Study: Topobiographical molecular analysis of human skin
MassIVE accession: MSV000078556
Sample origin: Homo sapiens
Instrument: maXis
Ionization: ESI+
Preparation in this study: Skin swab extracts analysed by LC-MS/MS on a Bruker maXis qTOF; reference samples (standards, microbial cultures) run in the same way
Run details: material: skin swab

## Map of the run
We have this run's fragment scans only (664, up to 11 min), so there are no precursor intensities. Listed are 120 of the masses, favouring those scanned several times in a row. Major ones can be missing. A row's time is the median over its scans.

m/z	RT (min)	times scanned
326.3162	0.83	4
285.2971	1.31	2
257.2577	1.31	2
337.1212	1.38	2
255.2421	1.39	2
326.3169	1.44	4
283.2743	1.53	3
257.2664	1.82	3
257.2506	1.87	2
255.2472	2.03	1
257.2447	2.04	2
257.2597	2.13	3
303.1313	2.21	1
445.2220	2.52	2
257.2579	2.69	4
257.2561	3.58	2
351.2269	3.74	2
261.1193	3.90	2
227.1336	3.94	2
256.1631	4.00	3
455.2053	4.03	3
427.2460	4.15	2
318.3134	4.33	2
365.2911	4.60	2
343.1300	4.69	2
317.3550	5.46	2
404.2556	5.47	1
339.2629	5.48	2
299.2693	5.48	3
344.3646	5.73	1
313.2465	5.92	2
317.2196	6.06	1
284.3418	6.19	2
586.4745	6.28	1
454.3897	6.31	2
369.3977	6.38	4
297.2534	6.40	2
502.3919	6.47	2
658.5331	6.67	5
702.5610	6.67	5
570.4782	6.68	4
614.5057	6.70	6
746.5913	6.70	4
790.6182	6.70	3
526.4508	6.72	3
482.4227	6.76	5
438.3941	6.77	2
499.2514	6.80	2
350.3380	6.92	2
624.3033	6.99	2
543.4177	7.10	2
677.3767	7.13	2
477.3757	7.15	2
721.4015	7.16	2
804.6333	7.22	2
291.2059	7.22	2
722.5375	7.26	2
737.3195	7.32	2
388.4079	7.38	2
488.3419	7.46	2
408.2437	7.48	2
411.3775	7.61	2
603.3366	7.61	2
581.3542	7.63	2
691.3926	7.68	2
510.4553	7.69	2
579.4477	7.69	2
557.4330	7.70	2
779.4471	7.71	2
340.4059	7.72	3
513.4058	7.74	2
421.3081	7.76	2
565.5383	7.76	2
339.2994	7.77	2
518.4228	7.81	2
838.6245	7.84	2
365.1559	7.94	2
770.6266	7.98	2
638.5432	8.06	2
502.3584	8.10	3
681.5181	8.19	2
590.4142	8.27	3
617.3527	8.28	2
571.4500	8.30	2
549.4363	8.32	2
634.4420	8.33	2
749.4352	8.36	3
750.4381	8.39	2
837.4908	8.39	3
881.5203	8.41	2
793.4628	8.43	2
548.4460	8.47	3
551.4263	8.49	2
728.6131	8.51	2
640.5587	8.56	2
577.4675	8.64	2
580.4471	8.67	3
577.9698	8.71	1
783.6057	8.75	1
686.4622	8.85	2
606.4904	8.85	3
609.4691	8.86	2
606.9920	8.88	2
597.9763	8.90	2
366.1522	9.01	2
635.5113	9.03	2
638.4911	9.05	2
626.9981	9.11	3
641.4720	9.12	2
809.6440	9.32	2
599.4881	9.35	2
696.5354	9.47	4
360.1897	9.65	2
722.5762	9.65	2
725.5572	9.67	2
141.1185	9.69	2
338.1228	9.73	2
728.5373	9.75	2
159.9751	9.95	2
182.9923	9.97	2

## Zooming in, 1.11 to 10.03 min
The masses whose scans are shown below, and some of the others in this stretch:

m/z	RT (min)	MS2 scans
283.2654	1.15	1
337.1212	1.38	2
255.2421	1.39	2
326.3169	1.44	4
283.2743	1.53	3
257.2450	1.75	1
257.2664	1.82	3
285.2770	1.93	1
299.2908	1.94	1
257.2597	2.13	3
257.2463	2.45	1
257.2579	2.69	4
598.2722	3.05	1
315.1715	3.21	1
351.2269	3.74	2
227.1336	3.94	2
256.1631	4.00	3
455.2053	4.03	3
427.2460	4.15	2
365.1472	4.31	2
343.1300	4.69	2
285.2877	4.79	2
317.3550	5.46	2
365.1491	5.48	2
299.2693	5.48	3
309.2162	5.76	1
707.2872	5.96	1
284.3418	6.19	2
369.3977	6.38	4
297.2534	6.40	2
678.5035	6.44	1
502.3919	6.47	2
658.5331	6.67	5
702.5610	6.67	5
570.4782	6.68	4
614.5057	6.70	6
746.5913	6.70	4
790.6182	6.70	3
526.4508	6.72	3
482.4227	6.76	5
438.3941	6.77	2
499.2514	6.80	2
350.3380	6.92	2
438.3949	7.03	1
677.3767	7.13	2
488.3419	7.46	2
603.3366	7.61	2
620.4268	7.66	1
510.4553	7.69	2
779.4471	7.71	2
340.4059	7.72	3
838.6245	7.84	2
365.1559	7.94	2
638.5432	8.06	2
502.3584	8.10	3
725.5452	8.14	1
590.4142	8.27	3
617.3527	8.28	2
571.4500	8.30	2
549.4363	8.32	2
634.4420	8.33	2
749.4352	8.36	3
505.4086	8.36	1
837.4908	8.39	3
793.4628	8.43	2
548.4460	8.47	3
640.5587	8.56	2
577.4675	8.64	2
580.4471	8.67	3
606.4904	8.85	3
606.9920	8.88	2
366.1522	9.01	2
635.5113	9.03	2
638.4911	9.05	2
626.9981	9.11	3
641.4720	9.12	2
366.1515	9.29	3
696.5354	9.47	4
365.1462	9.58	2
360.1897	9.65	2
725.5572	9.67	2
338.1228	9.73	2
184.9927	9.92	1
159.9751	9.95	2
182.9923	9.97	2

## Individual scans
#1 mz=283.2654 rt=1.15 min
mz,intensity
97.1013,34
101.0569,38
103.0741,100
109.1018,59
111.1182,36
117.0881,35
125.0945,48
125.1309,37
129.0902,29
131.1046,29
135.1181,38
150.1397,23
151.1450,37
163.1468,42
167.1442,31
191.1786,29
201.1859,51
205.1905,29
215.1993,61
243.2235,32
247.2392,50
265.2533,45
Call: Ion formula probably C18H35O2+. (p = 0.87).
Peaks: m/z 265.2533 C18H33O+ loss of H2O; m/z 247.2392 C18H31+ loss of 2 H2O; m/z 215.1993 C13H27O2+ loss of C5H8; m/z 201.1859 C12H25O2+ loss of C6H10; m/z 131.1046 C7H15O2+; m/z 129.0902 C7H13O2+; m/z 125.1309 C9H17+; m/z 125.0945 C8H13O+; m/z 109.1018 C8H13+; m/z 103.0741 C5H11O2+; m/z 97.1013 C7H13+

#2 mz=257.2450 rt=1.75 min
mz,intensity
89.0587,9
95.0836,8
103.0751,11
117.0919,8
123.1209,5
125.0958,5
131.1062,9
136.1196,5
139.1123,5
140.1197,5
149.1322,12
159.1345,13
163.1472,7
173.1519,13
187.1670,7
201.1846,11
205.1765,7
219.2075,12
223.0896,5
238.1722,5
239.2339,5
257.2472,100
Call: Ion formula probably C16H33O2+.

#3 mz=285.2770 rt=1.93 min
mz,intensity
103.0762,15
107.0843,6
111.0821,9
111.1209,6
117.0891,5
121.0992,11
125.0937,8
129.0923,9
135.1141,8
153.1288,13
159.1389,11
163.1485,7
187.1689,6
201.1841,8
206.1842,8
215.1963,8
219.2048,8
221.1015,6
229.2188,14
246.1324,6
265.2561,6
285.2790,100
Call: Ion formula probably C18H37O2+.

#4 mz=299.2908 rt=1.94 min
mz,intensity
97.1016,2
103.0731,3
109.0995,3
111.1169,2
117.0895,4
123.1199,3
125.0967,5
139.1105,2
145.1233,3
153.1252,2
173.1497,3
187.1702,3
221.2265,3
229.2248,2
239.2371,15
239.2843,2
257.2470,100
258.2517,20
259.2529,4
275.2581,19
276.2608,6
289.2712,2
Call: Ion formula probably C19H39O2+. (p = 0.75).
Peaks: m/z 257.2470 C16H33O2+ loss of C3H6; m/z 239.2371 C16H31O+ loss of C3H8O; m/z 125.0967 C8H13O+
Candidates for C19H38O2 [M+H]+, with the chance of each: Isopropyl palmitate, CCCCCCCCCCCCCCCC(=O)OC(C)C 19%; Methyl stearate, CCCCCCCCCCCCCCCCCC(=O)OC 4%; something else 77%

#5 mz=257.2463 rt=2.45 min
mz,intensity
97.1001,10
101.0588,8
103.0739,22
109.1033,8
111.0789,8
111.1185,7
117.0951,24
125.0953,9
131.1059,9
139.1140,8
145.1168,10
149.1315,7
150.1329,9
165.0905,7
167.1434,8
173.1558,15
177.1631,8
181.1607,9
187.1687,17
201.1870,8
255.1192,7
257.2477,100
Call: Ion formula probably C16H33O2+.

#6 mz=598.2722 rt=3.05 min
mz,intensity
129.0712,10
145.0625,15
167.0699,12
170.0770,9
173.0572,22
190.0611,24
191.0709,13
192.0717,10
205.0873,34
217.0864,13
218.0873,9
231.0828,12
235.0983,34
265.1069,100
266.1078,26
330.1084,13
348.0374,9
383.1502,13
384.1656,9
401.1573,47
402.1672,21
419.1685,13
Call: Ion formula probably C25H44NO15+. (p = 0.60).
Peaks: m/z 419.1685 C22H27O8+; m/z 383.1502 C15H27O11+; m/z 348.0374 C8H14NO14+; m/z 265.1069 C14H17O5+; m/z 231.0828 C10H15O6+; m/z 217.0864 C13H13O3+; m/z 191.0709 C11H11O3+; m/z 173.0572 C11H9O2+; m/z 167.0699 C9H11O3+; m/z 145.0625 C10H9O+

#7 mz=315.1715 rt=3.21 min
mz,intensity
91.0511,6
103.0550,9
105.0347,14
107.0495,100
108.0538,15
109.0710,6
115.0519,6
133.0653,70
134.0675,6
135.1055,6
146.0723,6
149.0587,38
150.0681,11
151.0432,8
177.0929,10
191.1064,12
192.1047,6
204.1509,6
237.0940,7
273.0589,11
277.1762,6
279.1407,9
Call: Ion formula probably C16H28O4P+. This spectrum alone may not be enough to confirm it. (p = 0.50).
Peaks: m/z 133.0653 C9H9O+; m/z 115.0519 C9H7+; m/z 107.0495 C7H7O+; m/z 105.0347 C7H5O+; m/z 103.0550 C8H7+

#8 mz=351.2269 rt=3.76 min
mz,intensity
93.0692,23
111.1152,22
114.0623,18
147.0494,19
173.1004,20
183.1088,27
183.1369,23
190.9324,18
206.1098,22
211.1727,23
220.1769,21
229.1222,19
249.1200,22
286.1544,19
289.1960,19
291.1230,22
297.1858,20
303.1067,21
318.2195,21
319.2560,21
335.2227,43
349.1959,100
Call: Ion formula probably C22H32NaO2+. This ion alone may not settle the call.

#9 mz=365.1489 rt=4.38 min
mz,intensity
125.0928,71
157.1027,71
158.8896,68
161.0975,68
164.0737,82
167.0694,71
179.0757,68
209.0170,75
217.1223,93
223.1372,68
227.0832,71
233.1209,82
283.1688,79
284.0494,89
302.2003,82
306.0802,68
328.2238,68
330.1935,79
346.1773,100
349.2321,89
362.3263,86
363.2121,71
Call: Ion formula probably C19H22N2NaO4+. This ion alone may not settle the call.

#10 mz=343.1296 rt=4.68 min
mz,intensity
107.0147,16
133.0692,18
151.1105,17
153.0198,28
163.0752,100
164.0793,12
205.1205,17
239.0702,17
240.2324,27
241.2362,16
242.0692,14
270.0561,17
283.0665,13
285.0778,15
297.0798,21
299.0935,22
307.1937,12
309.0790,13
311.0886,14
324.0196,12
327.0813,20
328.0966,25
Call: Ion formula probably C13H24N2NaO5S+. This spectrum alone may not be enough to confirm it. (p = 0.61).
Peaks: m/z 299.0935 C12H20NaO5S+ loss of CH4N2; m/z 285.0778 C11H18NaO5S+ loss of C2H6N2; m/z 205.1205 C11H18NaO2+; m/z 163.0752 C10H11O2+; m/z 153.0198 C4H9O4S+; m/z 151.1105 C10H15O+; m/z 133.0692 C6H13OS+; m/z 107.0147 C3H7O2S+

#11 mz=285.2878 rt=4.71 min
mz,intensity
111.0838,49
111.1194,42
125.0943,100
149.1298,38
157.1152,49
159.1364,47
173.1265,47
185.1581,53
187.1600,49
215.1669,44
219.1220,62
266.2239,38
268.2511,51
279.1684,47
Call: Ion formula probably C17H37N2O+. This scan alone may not settle the call. Some main peaks are unassigned, so the spectrum may be mixed.

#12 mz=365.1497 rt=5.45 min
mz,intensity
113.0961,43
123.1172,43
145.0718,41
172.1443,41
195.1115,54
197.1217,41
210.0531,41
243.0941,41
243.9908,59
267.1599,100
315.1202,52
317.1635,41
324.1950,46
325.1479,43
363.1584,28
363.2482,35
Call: Ion formula probably C19H22N2NaO4+. This ion alone may not settle the call.

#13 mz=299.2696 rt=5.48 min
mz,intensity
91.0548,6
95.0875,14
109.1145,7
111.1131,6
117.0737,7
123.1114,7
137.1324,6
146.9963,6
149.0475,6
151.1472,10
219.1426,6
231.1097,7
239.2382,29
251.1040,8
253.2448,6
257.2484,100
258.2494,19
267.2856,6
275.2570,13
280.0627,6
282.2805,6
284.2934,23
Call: Ion formula probably C17H35N2O2+. This ion alone may not settle the call. (p = 0.56).
Peaks: m/z 257.2484 C16H33O2+ loss of CH2N2; m/z 239.2382 C16H31O+ loss of CH4N2O; m/z 151.1472 C11H19+; m/z 137.1324 C10H17+; m/z 91.0548 C7H7+

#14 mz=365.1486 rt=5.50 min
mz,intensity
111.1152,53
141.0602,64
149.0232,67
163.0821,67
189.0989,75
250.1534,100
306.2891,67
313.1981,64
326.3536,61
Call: Ion formula probably C19H22N2NaO4+. This ion alone may not settle the call. (p = 0.53).
Peaks: m/z 250.1534 C16H21NNa+; m/z 189.0989 C9H14N2NaO+; m/z 163.0821 C7H12N2NaO+; m/z 149.0232 C8H5O3+; m/z 111.1152 C8H15+

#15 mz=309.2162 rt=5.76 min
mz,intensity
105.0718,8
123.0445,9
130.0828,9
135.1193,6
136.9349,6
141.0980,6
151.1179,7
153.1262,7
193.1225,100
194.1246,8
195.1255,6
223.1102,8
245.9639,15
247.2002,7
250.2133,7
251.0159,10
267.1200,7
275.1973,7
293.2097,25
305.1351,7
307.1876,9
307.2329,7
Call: Ion formula probably C17H29N2O3+. This scan alone may not settle the call. (p = 0.77).
Peaks: m/z 250.2133 C16H28NO+ loss of CHNO2; m/z 193.1225 C12H17O2+; m/z 153.1262 C10H17O+; m/z 123.0445 C7H7O2+

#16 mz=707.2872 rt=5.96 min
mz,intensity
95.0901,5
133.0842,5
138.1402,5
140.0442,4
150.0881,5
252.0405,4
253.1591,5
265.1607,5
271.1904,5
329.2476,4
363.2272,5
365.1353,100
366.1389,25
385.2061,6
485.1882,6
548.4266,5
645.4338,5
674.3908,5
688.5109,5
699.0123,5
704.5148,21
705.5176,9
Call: Ion formula probably C40H44NaO10+. This ion alone may not settle the call. (p = 0.51).
Peaks: m/z 385.2061 C16H33O10+; m/z 329.2476 C22H33O2+; m/z 271.1904 C15H27O4+; m/z 265.1607 C12H25O6+; m/z 253.1591 C18H21O+

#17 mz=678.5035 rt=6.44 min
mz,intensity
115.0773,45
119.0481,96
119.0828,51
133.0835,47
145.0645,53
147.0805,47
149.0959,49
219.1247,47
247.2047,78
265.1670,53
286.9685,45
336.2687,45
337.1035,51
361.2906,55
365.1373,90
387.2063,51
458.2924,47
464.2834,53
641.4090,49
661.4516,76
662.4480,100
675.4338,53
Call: Ion formula probably C36H73NO8P+. This scan alone may not settle the call.

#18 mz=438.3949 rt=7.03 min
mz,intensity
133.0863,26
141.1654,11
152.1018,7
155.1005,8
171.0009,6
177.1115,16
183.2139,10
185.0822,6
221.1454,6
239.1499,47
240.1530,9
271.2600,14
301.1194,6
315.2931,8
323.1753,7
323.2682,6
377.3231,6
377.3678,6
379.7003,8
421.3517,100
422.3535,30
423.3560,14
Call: Ion formula probably C27H52NO3+. This ion alone may not settle the call.

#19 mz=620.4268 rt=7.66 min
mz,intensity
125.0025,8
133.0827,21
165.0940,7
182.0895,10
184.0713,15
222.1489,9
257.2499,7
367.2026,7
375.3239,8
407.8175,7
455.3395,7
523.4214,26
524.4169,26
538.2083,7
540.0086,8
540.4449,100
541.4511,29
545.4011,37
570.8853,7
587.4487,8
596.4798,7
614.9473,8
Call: Ion formula probably C32H63NO8P+.

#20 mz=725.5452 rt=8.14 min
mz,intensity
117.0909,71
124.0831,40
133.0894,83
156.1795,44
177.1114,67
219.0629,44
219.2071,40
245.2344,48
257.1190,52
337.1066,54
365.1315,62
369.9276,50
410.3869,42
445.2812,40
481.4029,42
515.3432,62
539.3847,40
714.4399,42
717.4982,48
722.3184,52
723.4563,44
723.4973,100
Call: Ion formula probably C38H77O12+. This scan alone may not settle the call.

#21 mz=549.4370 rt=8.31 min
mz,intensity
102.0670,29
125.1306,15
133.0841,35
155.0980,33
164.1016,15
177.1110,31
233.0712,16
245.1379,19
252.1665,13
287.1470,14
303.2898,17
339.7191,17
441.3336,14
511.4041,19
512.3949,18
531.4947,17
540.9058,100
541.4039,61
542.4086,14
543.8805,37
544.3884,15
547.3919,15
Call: Ion formula probably C30H61O8+. This ion alone may not settle the call.

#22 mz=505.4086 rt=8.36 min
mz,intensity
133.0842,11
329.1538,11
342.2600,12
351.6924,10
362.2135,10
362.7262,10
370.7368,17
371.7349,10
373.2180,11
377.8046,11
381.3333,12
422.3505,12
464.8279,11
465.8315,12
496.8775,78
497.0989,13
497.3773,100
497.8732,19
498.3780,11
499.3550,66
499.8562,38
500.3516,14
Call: Ion formula probably C28H57O7+. This ion alone may not settle the call. Some main peaks are unassigned, so the spectrum may be mixed.

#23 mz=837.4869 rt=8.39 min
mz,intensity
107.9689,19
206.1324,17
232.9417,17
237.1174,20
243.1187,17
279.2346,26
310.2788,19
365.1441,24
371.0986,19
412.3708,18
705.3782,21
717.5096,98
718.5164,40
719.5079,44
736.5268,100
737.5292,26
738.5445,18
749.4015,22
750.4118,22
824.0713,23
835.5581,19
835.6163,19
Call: Ion formula probably C45H71O14+. The selected precursor is its M+2 isotope peak.

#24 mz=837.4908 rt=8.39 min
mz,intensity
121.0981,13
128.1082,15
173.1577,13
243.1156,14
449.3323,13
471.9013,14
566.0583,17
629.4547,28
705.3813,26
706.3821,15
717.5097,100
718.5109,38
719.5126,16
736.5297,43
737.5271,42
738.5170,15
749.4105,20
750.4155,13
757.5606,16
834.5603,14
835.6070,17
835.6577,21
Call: Ion formula probably C45H71O14+. The selected precursor is its M+2 isotope peak.

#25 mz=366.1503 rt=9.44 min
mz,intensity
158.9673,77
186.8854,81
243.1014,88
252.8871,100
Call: Ion formula probably C16H25NNaO7+. This ion alone may not settle the call.

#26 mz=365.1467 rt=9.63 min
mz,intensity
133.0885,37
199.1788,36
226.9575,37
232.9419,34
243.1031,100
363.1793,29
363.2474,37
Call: Ion formula probably C19H22N2NaO4+. This ion alone may not settle the call.

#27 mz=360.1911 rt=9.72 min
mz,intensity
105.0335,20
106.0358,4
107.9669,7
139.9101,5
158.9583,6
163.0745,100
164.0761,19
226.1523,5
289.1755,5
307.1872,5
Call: Ion formula probably C19H26N3O4+. This ion alone may not settle the call. (p = 0.58).
Peaks: m/z 289.1755 C18H25O3+ loss of CHN3O; m/z 226.1523 C11H20N3O2+; m/z 163.0745 C10H11O2+; m/z 105.0335 C7H5O+

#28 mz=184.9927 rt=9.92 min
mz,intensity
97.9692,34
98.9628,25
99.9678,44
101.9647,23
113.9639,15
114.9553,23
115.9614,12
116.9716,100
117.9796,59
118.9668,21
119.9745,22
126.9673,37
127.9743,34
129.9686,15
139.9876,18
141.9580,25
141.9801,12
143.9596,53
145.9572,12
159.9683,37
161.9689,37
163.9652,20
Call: Reads as inorganic or metal-containing ion. (p = 0.80)

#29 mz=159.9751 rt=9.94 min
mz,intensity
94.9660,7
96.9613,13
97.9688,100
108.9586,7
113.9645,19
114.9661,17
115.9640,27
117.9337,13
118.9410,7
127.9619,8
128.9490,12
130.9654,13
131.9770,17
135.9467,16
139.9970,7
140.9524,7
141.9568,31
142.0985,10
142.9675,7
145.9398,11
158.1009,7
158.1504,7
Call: Reads as inorganic or metal-containing ion. This scan alone may not settle the call. (p = 0.78)

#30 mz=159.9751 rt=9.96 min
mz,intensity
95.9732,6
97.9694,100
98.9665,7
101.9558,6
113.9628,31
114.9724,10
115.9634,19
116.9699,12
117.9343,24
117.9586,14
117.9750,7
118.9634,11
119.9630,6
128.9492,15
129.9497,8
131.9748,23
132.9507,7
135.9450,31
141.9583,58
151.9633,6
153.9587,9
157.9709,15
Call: Reads as inorganic or metal-containing ion. (p = 0.80)

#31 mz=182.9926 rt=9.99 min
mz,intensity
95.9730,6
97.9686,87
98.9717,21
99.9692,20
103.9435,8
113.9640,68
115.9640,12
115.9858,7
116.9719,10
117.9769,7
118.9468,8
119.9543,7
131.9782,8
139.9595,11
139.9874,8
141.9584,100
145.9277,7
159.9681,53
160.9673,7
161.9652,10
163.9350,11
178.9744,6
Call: Reads as inorganic or metal-containing ion. (p = 0.80)

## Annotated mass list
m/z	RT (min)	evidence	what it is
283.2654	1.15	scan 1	tentatively C18H35O2+
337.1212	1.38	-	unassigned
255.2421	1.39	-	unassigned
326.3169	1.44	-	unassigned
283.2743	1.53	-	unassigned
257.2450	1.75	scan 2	tentatively C16H33O2+
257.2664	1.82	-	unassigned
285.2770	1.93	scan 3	tentatively C18H37O2+
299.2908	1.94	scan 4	tentatively C19H39O2+
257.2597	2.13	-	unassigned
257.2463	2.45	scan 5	tentatively C16H33O2+
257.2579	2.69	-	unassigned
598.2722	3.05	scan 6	tentatively C25H44NO15+
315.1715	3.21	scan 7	tentatively C16H28O4P+
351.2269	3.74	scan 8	tentatively C22H32NaO2+
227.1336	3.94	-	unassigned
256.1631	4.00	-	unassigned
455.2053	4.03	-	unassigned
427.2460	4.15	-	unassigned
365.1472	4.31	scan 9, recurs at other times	tentatively C19H22N2NaO4+ (perhaps background, or a peak's tail)
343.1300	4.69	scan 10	tentatively C13H24N2NaO5S+
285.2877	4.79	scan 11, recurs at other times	tentatively C17H37N2O+ (the spectrum may be mixed) (perhaps background, or a peak's tail)
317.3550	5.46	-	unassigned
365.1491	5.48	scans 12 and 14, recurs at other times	tentatively C19H22N2NaO4+ (perhaps background, or a peak's tail)
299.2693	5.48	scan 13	tentatively C17H35N2O2+
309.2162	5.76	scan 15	tentatively C17H29N2O3+
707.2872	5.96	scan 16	tentatively C40H44NaO10+
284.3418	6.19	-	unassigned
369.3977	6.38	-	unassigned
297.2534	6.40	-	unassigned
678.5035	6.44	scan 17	tentatively C36H73NO8P+
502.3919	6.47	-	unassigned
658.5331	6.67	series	likely a PEG-type polymer or detergent, in a series with steps of C2H4O
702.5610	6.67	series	likely a PEG-type polymer or detergent, in a series with steps of C2H4O
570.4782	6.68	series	likely a PEG-type polymer or detergent, in a series with steps of C2H4O
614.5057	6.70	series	likely a PEG-type polymer or detergent, in a series with steps of C2H4O
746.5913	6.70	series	likely a PEG-type polymer or detergent, in a series with steps of C2H4O
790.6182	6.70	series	likely a PEG-type polymer or detergent, in a series with steps of C2H4O
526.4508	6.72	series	likely a PEG-type polymer or detergent, in a series with steps of C2H4O
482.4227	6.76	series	likely a PEG-type polymer or detergent, in a series with steps of C2H4O
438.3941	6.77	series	likely a PEG-type polymer or detergent, in a series with steps of C2H4O
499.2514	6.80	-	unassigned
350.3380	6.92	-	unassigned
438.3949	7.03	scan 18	tentatively C27H52NO3+, in a PEG-type series, so probably a contaminant
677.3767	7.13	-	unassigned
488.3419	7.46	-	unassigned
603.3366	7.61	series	likely a PEG-type polymer or detergent, in a series with steps of C2H4O
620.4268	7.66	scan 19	tentatively C32H63NO8P+
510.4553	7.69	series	likely a PEG-type polymer or detergent, in a series with steps of C2H4O
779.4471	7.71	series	likely a PEG-type polymer or detergent, in a series with steps of C2H4O
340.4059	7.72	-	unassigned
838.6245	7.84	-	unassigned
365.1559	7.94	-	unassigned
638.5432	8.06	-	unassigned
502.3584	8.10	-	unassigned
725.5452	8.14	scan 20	tentatively C38H77O12+, in a PEG-type series, so probably a contaminant
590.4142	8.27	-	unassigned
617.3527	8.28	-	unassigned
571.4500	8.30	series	likely a PEG-type polymer or detergent, in a series with steps of C2H4O
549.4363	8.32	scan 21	tentatively C30H61O8+, in a PEG-type series, so probably a contaminant
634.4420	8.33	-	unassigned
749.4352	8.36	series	likely a PEG-type polymer or detergent, in a series with steps of C2H4O
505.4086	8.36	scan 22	tentatively C28H57O7+ (the spectrum may be mixed), in a PEG-type series, so probably a contaminant
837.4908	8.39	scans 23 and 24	perhaps an isotope peak of C45H71O14+, in a PEG-type series, so probably a contaminant
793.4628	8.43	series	likely a PEG-type polymer or detergent, in a series with steps of C2H4O
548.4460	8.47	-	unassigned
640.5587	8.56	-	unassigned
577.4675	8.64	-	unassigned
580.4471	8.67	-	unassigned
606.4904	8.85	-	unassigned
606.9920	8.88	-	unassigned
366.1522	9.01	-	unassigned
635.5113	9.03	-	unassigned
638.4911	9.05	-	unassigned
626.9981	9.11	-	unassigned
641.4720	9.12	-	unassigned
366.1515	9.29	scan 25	tentatively C16H25NNaO7+
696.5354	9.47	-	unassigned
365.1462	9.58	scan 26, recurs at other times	tentatively C19H22N2NaO4+ (perhaps background, or a peak's tail)
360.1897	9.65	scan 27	tentatively C19H26N3O4+
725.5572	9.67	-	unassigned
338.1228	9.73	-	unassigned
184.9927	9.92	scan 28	probably an inorganic or metal-containing ion
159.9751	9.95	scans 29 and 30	probably an inorganic or metal-containing ion
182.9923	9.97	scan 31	probably an inorganic or metal-containing ion